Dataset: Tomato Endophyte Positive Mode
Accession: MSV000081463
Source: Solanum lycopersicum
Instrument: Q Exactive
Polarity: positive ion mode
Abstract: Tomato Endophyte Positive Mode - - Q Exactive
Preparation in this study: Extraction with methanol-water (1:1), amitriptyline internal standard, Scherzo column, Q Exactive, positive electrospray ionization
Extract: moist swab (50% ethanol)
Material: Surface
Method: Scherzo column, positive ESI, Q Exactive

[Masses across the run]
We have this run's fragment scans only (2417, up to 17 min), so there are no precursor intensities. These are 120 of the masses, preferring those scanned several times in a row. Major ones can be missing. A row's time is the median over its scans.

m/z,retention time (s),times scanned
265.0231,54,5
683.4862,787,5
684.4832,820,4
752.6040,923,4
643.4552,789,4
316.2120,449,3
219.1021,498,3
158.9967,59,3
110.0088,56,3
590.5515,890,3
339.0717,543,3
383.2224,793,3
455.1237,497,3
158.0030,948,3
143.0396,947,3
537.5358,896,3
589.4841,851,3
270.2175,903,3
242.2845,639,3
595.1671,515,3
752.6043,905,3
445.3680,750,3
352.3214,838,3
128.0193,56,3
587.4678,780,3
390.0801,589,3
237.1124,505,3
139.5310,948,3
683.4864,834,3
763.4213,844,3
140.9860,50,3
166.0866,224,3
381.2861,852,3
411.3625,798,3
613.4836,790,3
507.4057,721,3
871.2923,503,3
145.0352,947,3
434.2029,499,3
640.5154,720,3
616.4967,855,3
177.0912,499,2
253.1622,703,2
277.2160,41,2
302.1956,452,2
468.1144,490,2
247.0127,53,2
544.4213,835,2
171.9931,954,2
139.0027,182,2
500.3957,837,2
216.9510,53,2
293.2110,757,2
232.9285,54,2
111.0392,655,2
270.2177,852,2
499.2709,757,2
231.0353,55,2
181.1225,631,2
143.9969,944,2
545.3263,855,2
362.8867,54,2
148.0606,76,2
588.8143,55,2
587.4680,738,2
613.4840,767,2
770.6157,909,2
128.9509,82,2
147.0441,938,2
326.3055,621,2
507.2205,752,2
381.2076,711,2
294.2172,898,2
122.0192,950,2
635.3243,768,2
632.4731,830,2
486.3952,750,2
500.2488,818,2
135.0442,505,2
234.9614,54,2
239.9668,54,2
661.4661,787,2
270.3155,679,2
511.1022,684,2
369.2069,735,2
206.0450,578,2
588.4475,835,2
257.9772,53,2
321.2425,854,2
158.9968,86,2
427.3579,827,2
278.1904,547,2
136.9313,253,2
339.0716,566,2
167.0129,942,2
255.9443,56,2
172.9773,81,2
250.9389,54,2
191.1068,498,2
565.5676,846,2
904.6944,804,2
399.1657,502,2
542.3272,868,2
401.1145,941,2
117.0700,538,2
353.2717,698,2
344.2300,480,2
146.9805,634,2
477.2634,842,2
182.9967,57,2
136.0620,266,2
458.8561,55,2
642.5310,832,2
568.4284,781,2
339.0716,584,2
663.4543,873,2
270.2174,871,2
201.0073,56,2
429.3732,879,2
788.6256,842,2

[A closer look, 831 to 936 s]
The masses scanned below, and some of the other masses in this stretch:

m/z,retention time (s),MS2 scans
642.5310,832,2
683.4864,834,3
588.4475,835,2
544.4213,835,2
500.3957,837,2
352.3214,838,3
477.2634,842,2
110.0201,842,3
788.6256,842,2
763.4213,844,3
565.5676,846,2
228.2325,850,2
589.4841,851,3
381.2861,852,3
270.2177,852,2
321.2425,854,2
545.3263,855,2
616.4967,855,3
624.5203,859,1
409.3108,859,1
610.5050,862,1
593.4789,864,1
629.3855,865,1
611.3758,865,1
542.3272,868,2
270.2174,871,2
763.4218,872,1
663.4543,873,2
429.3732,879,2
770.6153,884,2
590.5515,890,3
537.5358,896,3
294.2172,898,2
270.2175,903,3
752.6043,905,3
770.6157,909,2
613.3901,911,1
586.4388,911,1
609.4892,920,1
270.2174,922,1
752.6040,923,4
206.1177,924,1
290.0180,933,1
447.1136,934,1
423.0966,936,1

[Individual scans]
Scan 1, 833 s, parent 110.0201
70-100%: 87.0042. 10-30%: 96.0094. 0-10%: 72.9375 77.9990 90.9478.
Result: Likely inorganic or metal-containing ion.

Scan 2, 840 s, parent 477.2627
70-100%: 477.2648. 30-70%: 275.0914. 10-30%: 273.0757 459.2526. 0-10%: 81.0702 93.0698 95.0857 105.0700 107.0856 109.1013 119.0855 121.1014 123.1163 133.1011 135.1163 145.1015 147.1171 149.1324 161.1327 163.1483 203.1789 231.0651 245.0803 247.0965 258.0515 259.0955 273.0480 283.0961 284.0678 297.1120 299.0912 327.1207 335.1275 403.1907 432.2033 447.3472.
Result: Precursor ion composition C30H37O5+; no structure assigned.
Assigned peaks: m/z 81.0702 C6H9+; m/z 93.0698 C7H9+; m/z 95.0857 C7H11+; m/z 105.0700 C8H9+; m/z 107.0856 C8H11+; m/z 109.1013 C8H13+; m/z 119.0855 C9H11+; m/z 121.1014 C9H13+; m/z 123.1163 C9H15+; m/z 133.1011 C10H13+; m/z 135.1163 C10H15+; m/z 147.1171 C11H15+; m/z 149.1324 C11H17+; m/z 161.1327 C12H17+; m/z 163.1483 C12H19+; m/z 203.1789 C15H23+; m/z 231.0651 C13H11O4+; m/z 245.0803 C14H13O4+; m/z 247.0965 C14H15O4+; m/z 258.0515 C14H10O5+•; m/z 259.0955 C15H15O4+; m/z 273.0757 C15H13O5+; m/z 275.0914 C15H15O5+; m/z 297.1120 C18H17O4+; m/z 299.0912 C17H15O5+; m/z 335.1275 C21H19O4+; m/z 403.1907 C26H27O4+ (C4H10O lost); m/z 459.2526 C30H35O4+ (H2O lost); m/z 477.2648 C30H37O5+ precursor

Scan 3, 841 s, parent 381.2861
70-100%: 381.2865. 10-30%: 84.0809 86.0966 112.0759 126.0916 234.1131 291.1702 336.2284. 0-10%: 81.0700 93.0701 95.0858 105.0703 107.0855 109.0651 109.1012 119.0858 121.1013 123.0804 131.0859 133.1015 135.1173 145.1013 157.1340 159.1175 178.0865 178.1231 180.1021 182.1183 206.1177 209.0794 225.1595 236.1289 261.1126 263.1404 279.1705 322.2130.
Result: Ion formula probably C20H37N4O3+. This scan alone may not settle the call.
Candidates for C20H36N4O3 [M+H]+, with the chance of each: 0.25 CCCCN1C(=O)C(CC(=O)NCCCN(C)C)CC(C(=O)N(C)C)=C1C; 0.75 something else
Assigned peaks: m/z 81.0700 C6H9+; m/z 84.0809 C5H10N+; m/z 86.0966 C5H12N+; m/z 93.0701 C7H9+; m/z 95.0858 C7H11+; m/z 105.0703 C8H9+; m/z 107.0855 C8H11+; m/z 109.0651 C7H9O+; m/z 109.1012 C8H13+; m/z 112.0759 C6H10NO+; m/z 119.0858 C9H11+; m/z 121.1013 C9H13+; m/z 123.0804 C8H11O+; m/z 126.0916 C7H12NO+; m/z 131.0859 C10H11+; m/z 133.1015 C10H13+; m/z 135.1173 C10H15+; m/z 145.1013 C11H13+; m/z 157.1340 C8H17N2O+; m/z 159.1175 C12H15+; m/z 178.0865 C10H12NO2+; m/z 178.1231 C11H16NO+; m/z 180.1021 C10H14NO2+; m/z 182.1183 C10H16NO2+; m/z 206.1177 C12H16NO2+; m/z 225.1595 C12H21N2O2+; m/z 236.1289 C13H18NO3+; m/z 279.1705 C15H23N2O3+; m/z 322.2130 C17H28N3O3+ (C3H9N lost); m/z 336.2284 C18H30N3O3+ (C2H7N lost); m/z 381.2865 C20H37N4O3+ precursor

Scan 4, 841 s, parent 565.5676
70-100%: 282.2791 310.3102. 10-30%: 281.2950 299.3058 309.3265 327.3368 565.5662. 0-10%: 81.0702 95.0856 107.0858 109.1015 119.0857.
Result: Likely N-[2-(hexadecanoylamino)ethyl]octadecanamide, CCCCCCCCCCCCCCCCCC(=O)NCCNC(=O)CCCCCCCCCCCCCCC or a close isomer (C36H72N2O2, [M+H]+). Likely class: Fatty Acyls.
Assigned peaks: m/z 281.2950 C18H37N2+; m/z 282.2791 C18H36NO+; m/z 299.3058 C18H39N2O+; m/z 309.3265 C20H41N2+; m/z 310.3102 C20H40NO+; m/z 327.3368 C20H43N2O+; m/z 565.5662 C36H73N2O2+ precursor

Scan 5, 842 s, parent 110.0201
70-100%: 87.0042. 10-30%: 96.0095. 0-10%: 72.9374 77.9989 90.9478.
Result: Likely inorganic or metal-containing ion.

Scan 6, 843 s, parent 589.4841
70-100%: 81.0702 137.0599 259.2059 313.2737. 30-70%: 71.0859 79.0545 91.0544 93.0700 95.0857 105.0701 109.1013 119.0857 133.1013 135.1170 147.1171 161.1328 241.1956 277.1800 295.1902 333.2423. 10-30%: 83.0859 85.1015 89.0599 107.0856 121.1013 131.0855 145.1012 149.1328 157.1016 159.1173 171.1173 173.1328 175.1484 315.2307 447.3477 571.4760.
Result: Ion C37H65O5+, likely [M+H]+ of C37H64O5; structure open. Likely class: Glycerolipids.
Assigned peaks: m/z 71.0859 C5H11+; m/z 79.0545 C6H7+; m/z 81.0702 C6H9+; m/z 83.0859 C6H11+; m/z 85.1015 C6H13+; m/z 91.0544 C7H7+; m/z 93.0700 C7H9+; m/z 95.0857 C7H11+; m/z 105.0701 C8H9+; m/z 107.0856 C8H11+; m/z 109.1013 C8H13+; m/z 119.0857 C9H11+; m/z 121.1013 C9H13+; m/z 131.0855 C10H11+; m/z 133.1013 C10H13+; m/z 135.1170 C10H15+; m/z 137.0599 C8H9O2+; m/z 145.1012 C11H13+; m/z 147.1171 C11H15+; m/z 149.1328 C11H17+; m/z 157.1016 C12H13+; m/z 159.1173 C12H15+; m/z 161.1328 C12H17+; m/z 171.1173 C13H15+; m/z 173.1328 C13H17+; m/z 175.1484 C13H19+; m/z 241.1956 C18H25+; m/z 259.2059 C18H27O+; m/z 277.1800 C17H25O3+; m/z 295.1902 C17H27O4+; m/z 313.2737 C19H37O3+; m/z 315.2307 C21H31O2+; m/z 333.2423 C21H33O3+; m/z 447.3477 C28H47O4+; m/z 571.4760 C37H63O4+ (H2O lost)

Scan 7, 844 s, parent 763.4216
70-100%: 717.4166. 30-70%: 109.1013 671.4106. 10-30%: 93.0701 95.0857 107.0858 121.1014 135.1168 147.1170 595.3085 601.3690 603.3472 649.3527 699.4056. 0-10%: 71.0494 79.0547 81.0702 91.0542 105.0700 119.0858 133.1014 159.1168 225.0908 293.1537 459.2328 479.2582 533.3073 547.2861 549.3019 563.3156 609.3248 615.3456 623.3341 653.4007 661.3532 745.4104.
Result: Neutral losses: CH2O2 to 717.4166, CH2O2 + H2O to 699.4056, C6H10O5 to 601.3690. Small ions: 159.1168 C12H15+, 147.1170 C11H15+, 135.1168 C10H15+, 121.1014 C9H13+, 119.0858 C9H11+, 109.1013 C8H13+, 107.0858 C8H11+, 105.0700 C8H9+, 95.0857 C7H11+, 93.0701 C7H9+, 81.0702 C6H9+, 79.0547 C6H7+, 71.0494 C4H7O+. No formula scored well. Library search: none.

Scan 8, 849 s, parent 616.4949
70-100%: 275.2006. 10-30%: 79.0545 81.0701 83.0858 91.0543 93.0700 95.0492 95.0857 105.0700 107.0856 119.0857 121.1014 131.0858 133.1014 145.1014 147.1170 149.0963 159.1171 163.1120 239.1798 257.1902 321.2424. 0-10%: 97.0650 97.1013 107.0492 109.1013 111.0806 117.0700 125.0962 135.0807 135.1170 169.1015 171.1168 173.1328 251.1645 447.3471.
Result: Candidate ion formulas, none certain: C38H66NO5+ 0.56. The first would be C38H62O5 as [M+NH4]+. Assuming C38H66NO5+: peaks explained: 447.3471 C28H47O4+, 321.2424 C20H33O3+, 275.2006 C18H27O2+, 257.1902 C18H25O+, 251.1645 C15H23O3+, 239.1798 C18H23+, 173.1328 C13H17+, 171.1168 C13H15+, 169.1015 C13H13+, 163.1120 C11H15O+, 159.1171 C12H15+, 149.0963 C10H13O+, 147.1170 C11H15+, 145.1014 C11H13+, 135.1170 C10H15+, 135.0807 C9H11O+, 133.1014 C10H13+, 131.0858 C10H11+, 125.0962 C8H13O+, 121.1014 C9H13+, 119.0857 C9H11+, 117.0700 C9H9+, 111.0806 C7H11O+, 109.1013 C8H13+, 107.0856 C8H11+, 107.0492 C7H7O+, 105.0700 C8H9+, 97.1013 C7H13+, 97.0650 C6H9O+, 95.0857 C7H11+, 95.0492 C6H7O+, 93.0700 C7H9+, 91.0543 C7H7+, 83.0858 C6H11+, 81.0701 C6H9+, 79.0545 C6H7+. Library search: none.

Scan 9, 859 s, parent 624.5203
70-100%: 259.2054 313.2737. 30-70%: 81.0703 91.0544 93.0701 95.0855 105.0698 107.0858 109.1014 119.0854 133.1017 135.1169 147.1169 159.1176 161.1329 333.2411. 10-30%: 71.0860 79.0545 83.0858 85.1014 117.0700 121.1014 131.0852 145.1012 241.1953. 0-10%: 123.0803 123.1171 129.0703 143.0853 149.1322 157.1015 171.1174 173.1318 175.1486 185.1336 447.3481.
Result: Ion formula probably C37H70NO6+.
Assigned peaks: m/z 71.0860 C5H11+; m/z 79.0545 C6H7+; m/z 81.0703 C6H9+; m/z 83.0858 C6H11+; m/z 85.1014 C6H13+; m/z 91.0544 C7H7+; m/z 93.0701 C7H9+; m/z 95.0855 C7H11+; m/z 105.0698 C8H9+; m/z 107.0858 C8H11+; m/z 109.1014 C8H13+; m/z 117.0700 C9H9+; m/z 119.0854 C9H11+; m/z 121.1014 C9H13+; m/z 123.0803 C8H11O+; m/z 123.1171 C9H15+; m/z 129.0703 C10H9+; m/z 131.0852 C10H11+; m/z 133.1017 C10H13+; m/z 135.1169 C10H15+; m/z 143.0853 C11H11+; m/z 145.1012 C11H13+; m/z 147.1169 C11H15+; m/z 149.1322 C11H17+; m/z 157.1015 C12H13+; m/z 159.1176 C12H15+; m/z 161.1329 C12H17+; m/z 171.1174 C13H15+; m/z 173.1318 C13H17+; m/z 175.1486 C13H19+; m/z 185.1336 C14H17+; m/z 241.1953 C18H25+; m/z 259.2054 C18H27O+; m/z 313.2737 C19H37O3+; m/z 333.2411 C21H33O3+

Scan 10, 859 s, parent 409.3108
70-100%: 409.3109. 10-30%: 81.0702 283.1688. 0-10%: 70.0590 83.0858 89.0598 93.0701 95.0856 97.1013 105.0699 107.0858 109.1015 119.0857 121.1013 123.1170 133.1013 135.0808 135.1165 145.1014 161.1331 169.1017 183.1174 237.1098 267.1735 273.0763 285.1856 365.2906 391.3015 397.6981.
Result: Ion formula probably C28H41O2+. May be an in-source fragment.
Assigned peaks: m/z 81.0702 C6H9+; m/z 83.0858 C6H11+; m/z 93.0701 C7H9+; m/z 95.0856 C7H11+; m/z 97.1013 C7H13+; m/z 105.0699 C8H9+; m/z 107.0858 C8H11+; m/z 109.1015 C8H13+; m/z 119.0857 C9H11+; m/z 121.1013 C9H13+; m/z 123.1170 C9H15+; m/z 133.1013 C10H13+; m/z 135.0808 C9H11O+; m/z 135.1165 C10H15+; m/z 145.1014 C11H13+; m/z 161.1331 C12H17+; m/z 169.1017 C13H13+; m/z 183.1174 C14H15+; m/z 267.1735 C19H23O+; m/z 283.1688 C19H23O2+; m/z 285.1856 C19H25O2+; m/z 391.3015 C28H39O+ (H2O lost); m/z 409.3109 C28H41O2+ precursor

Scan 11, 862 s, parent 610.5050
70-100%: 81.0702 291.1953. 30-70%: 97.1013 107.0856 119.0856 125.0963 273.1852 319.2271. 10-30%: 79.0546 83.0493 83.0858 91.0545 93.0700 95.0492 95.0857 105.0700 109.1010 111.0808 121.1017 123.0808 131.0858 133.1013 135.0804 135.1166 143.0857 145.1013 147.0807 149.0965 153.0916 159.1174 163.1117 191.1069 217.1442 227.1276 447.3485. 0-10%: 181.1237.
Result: Ion C36H68NO6+, likely [M+NH4]+ of C36H64O6; structure open.
Assigned peaks: m/z 79.0546 C6H7+; m/z 81.0702 C6H9+; m/z 83.0493 C5H7O+; m/z 83.0858 C6H11+; m/z 91.0545 C7H7+; m/z 93.0700 C7H9+; m/z 95.0492 C6H7O+; m/z 95.0857 C7H11+; m/z 97.1013 C7H13+; m/z 105.0700 C8H9+; m/z 107.0856 C8H11+; m/z 109.1010 C8H13+; m/z 111.0808 C7H11O+; m/z 119.0856 C9H11+; m/z 121.1017 C9H13+; m/z 123.0808 C8H11O+; m/z 125.0963 C8H13O+; m/z 131.0858 C10H11+; m/z 133.1013 C10H13+; m/z 135.0804 C9H11O+; m/z 135.1166 C10H15+; m/z 143.0857 C11H11+; m/z 145.1013 C11H13+; m/z 147.0807 C10H11O+; m/z 149.0965 C10H13O+; m/z 153.0916 C9H13O2+; m/z 159.1174 C12H15+; m/z 163.1117 C11H15O+; m/z 191.1069 C12H15O2+; m/z 217.1442 C11H21O4+; m/z 227.1276 C12H19O4+; m/z 273.1852 C18H25O2+; m/z 291.1953 C18H27O3+; m/z 319.2271 C20H31O3+

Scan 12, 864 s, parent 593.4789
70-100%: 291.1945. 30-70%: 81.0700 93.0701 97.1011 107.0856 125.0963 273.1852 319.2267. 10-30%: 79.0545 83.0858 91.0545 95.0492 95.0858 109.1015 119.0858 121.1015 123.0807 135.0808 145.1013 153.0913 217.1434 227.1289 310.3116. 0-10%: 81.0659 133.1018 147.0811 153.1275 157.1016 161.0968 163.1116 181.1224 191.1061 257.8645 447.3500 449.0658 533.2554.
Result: Comes out with scan 11, and the two masses fit one molecule, C36H64O6, as [M+NH4]+ there and [M+H]+ here. The ion is then C36H65O6+.
Assigned peaks: m/z 79.0545 C6H7+; m/z 81.0700 C6H9+; m/z 83.0858 C6H11+; m/z 91.0545 C7H7+; m/z 93.0701 C7H9+; m/z 95.0492 C6H7O+; m/z 95.0858 C7H11+; m/z 97.1011 C7H13+; m/z 107.0856 C8H11+; m/z 109.1015 C8H13+; m/z 119.0858 C9H11+; m/z 121.1015 C9H13+; m/z 123.0807 C8H11O+; m/z 125.0963 C8H13O+; m/z 133.1018 C10H13+; m/z 135.0808 C9H11O+; m/z 145.1013 C11H13+; m/z 147.0811 C10H11O+; m/z 153.0913 C9H13O2+; m/z 153.1275 C10H17O+; m/z 157.1016 C12H13+; m/z 161.0968 C11H13O+; m/z 163.1116 C11H15O+; m/z 181.1224 C11H17O2+; m/z 191.1061 C12H15O2+; m/z 217.1434 C11H21O4+; m/z 227.1289 C12H19O4+; m/z 273.1852 C18H25O2+; m/z 291.1945 C18H27O3+; m/z 319.2267 C20H31O3+; m/z 447.3500 C28H47O4+

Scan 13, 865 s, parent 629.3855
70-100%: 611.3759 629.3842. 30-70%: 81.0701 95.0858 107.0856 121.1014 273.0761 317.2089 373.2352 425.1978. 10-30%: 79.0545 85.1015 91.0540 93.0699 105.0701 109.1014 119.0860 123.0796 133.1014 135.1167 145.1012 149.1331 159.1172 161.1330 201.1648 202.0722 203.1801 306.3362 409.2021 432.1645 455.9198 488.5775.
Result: Ion formula probably C40H53O6+. This spectrum alone may not be enough to confirm it.
Assigned peaks: m/z 79.0545 C6H7+; m/z 81.0701 C6H9+; m/z 85.1015 C6H13+; m/z 91.0540 C7H7+; m/z 93.0699 C7H9+; m/z 95.0858 C7H11+; m/z 105.0701 C8H9+; m/z 107.0856 C8H11+; m/z 109.1014 C8H13+; m/z 119.0860 C9H11+; m/z 121.1014 C9H13+; m/z 123.0796 C8H11O+; m/z 133.1014 C10H13+; m/z 135.1167 C10H15+; m/z 145.1012 C11H13+; m/z 149.1331 C11H17+; m/z 159.1172 C12H15+; m/z 161.1330 C12H17+; m/z 201.1648 C15H21+; m/z 203.1801 C15H23+; m/z 273.0761 C15H13O5+; m/z 409.2021 C25H29O5+; m/z 425.1978 C25H29O6+; m/z 611.3759 C40H51O5+ (H2O lost); m/z 629.3842 C40H53O6+ precursor

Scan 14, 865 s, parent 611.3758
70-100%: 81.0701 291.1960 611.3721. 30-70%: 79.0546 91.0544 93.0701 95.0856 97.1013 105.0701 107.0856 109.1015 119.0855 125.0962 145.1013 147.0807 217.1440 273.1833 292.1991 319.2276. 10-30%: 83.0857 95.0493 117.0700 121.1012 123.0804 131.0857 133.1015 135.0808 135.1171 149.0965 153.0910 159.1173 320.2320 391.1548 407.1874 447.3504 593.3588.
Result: Small ions: 159.1173 C12H15+, 149.0965 C10H13O+, 145.1013 C11H13+, 135.1171 C10H15+, 135.0808 C9H11O+, 133.1015 C10H13+, 131.0857 C10H11+, 121.1012 C9H13+, 119.0855 C9H11+, 117.0700 C9H9+, 109.1015 C8H13+, 107.0856 C8H11+, 105.0701 C8H9+, 97.1013 C7H13+, 95.0856 C7H11+, 95.0493 C6H7O+, 93.0701 C7H9+, 91.0544 C7H7+, 83.0857 C6H11+, 81.0701 C6H9+, 79.0546 C6H7+. No formula scored well. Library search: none.

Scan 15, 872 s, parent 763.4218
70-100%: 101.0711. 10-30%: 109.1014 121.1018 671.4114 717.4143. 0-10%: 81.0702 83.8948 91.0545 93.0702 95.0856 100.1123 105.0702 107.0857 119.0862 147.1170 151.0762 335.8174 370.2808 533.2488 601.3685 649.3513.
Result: Small ions: 121.1018 C9H13+, 109.1014 C8H13+, 101.0711 C4H9N2O+, 100.1123 C6H14N+, 81.0702 C6H9+. No formula scored well. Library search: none.

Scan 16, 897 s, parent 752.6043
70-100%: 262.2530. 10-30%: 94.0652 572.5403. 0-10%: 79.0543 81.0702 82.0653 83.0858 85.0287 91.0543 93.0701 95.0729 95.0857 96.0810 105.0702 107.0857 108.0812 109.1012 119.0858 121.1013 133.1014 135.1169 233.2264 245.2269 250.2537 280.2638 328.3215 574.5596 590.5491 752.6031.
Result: Ion formula probably C44H82NO8+. Likely class: Sphingolipids.
Assigned peaks: m/z 79.0543 C6H7+; m/z 81.0702 C6H9+; m/z 82.0653 C5H8N+; m/z 91.0543 C7H7+; m/z 93.0701 C7H9+; m/z 94.0652 C6H8N+; m/z 95.0857 C7H11+; m/z 96.0810 C6H10N+; m/z 105.0702 C8H9+; m/z 107.0857 C8H11+; m/z 119.0858 C9H11+; m/z 121.1013 C9H13+; m/z 133.1014 C10H13+; m/z 250.2537 C17H32N+; m/z 262.2530 C18H32N+; m/z 280.2638 C18H34NO+; m/z 572.5403 C38H70NO2+; m/z 574.5596 C38H72NO2+; m/z 752.6031 C44H82NO8+ precursor

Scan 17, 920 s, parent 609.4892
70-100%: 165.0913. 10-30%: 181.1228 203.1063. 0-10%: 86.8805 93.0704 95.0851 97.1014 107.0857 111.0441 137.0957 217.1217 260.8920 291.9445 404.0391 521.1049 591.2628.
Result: Ion formula C40H65O4+; adduct and structure open.
Assigned peaks: m/z 111.0441 C6H7O2+; m/z 165.0913 C10H13O2+; m/z 181.1228 C11H17O2+; m/z 203.1063 C13H15O2+; m/z 217.1217 C14H17O2+

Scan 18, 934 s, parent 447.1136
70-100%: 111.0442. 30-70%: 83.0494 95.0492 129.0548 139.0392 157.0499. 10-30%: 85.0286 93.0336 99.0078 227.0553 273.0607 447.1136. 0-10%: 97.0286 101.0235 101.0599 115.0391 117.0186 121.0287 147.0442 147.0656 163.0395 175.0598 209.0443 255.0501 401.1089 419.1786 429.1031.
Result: Ion formula C18H23O13+; adduct and structure open.
Assigned peaks: m/z 83.0494 C5H7O+; m/z 85.0286 C4H5O2+; m/z 93.0336 C6H5O+; m/z 95.0492 C6H7O+; m/z 97.0286 C5H5O2+; m/z 99.0078 C4H3O3+; m/z 111.0442 C6H7O2+; m/z 121.0287 C7H5O2+; m/z 129.0548 C6H9O3+; m/z 139.0392 C7H7O3+; m/z 157.0499 C7H9O4+; m/z 209.0443 C10H9O5+; m/z 227.0553 C10H11O6+; m/z 273.0607 C11H13O8+; m/z 401.1089 C17H21O11+ (CH2O2 lost); m/z 429.1031 C18H21O12+ (H2O lost); m/z 447.1136 C18H23O13+ precursor

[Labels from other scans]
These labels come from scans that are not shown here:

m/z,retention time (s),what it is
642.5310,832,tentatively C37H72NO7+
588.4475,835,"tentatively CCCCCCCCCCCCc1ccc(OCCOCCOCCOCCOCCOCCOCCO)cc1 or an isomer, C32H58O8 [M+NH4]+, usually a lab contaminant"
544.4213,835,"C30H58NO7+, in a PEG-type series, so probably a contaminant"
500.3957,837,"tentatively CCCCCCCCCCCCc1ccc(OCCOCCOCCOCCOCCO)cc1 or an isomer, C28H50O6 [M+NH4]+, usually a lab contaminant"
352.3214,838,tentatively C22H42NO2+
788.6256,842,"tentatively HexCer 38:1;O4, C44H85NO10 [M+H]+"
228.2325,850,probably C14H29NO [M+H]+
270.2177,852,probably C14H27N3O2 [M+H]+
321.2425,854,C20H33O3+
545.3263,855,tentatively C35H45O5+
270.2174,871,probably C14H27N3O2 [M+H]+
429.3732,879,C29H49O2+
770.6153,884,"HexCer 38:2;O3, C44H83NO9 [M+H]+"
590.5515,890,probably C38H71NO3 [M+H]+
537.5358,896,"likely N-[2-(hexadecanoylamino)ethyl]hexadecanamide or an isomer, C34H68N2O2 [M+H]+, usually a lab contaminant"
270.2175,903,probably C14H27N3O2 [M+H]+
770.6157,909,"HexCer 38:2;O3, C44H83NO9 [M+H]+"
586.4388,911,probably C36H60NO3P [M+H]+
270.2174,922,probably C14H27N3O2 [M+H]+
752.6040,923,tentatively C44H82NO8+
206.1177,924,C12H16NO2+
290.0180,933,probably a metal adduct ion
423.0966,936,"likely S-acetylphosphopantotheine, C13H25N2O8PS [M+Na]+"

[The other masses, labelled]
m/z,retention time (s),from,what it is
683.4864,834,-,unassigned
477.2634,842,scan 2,C30H37O5+
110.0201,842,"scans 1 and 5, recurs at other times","probably an inorganic or metal-containing ion (perhaps background, or a peak's tail)"
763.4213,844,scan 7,unassigned
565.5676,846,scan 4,"likely N-[2-(hexadecanoylamino)ethyl]octadecanamide or an isomer, C36H72N2O2 [M+H]+, usually a lab contaminant"
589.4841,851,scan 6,probably C37H64O5 [M+H]+
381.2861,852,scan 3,tentatively C20H37N4O3+
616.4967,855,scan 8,unassigned
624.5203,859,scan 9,tentatively C37H70NO6+
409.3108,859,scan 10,tentatively C28H41O2+
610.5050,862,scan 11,probably C36H64O6 [M+NH4]+
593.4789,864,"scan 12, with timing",probably [M+H]+ of the molecule that gives 610.5050 (C36H64O6)
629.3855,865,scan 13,tentatively C40H53O6+
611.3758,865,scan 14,unassigned
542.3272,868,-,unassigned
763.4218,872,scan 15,unassigned
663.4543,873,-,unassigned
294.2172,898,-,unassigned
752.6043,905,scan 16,tentatively C44H82NO8+
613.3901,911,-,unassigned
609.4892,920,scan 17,C40H65O4+
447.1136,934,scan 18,C18H23O13+

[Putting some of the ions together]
- At 862 s, 2 masses probably come from one molecule, C36H64O6: 610.5050 [M+NH4]+ and 593.4789 [M+H]+.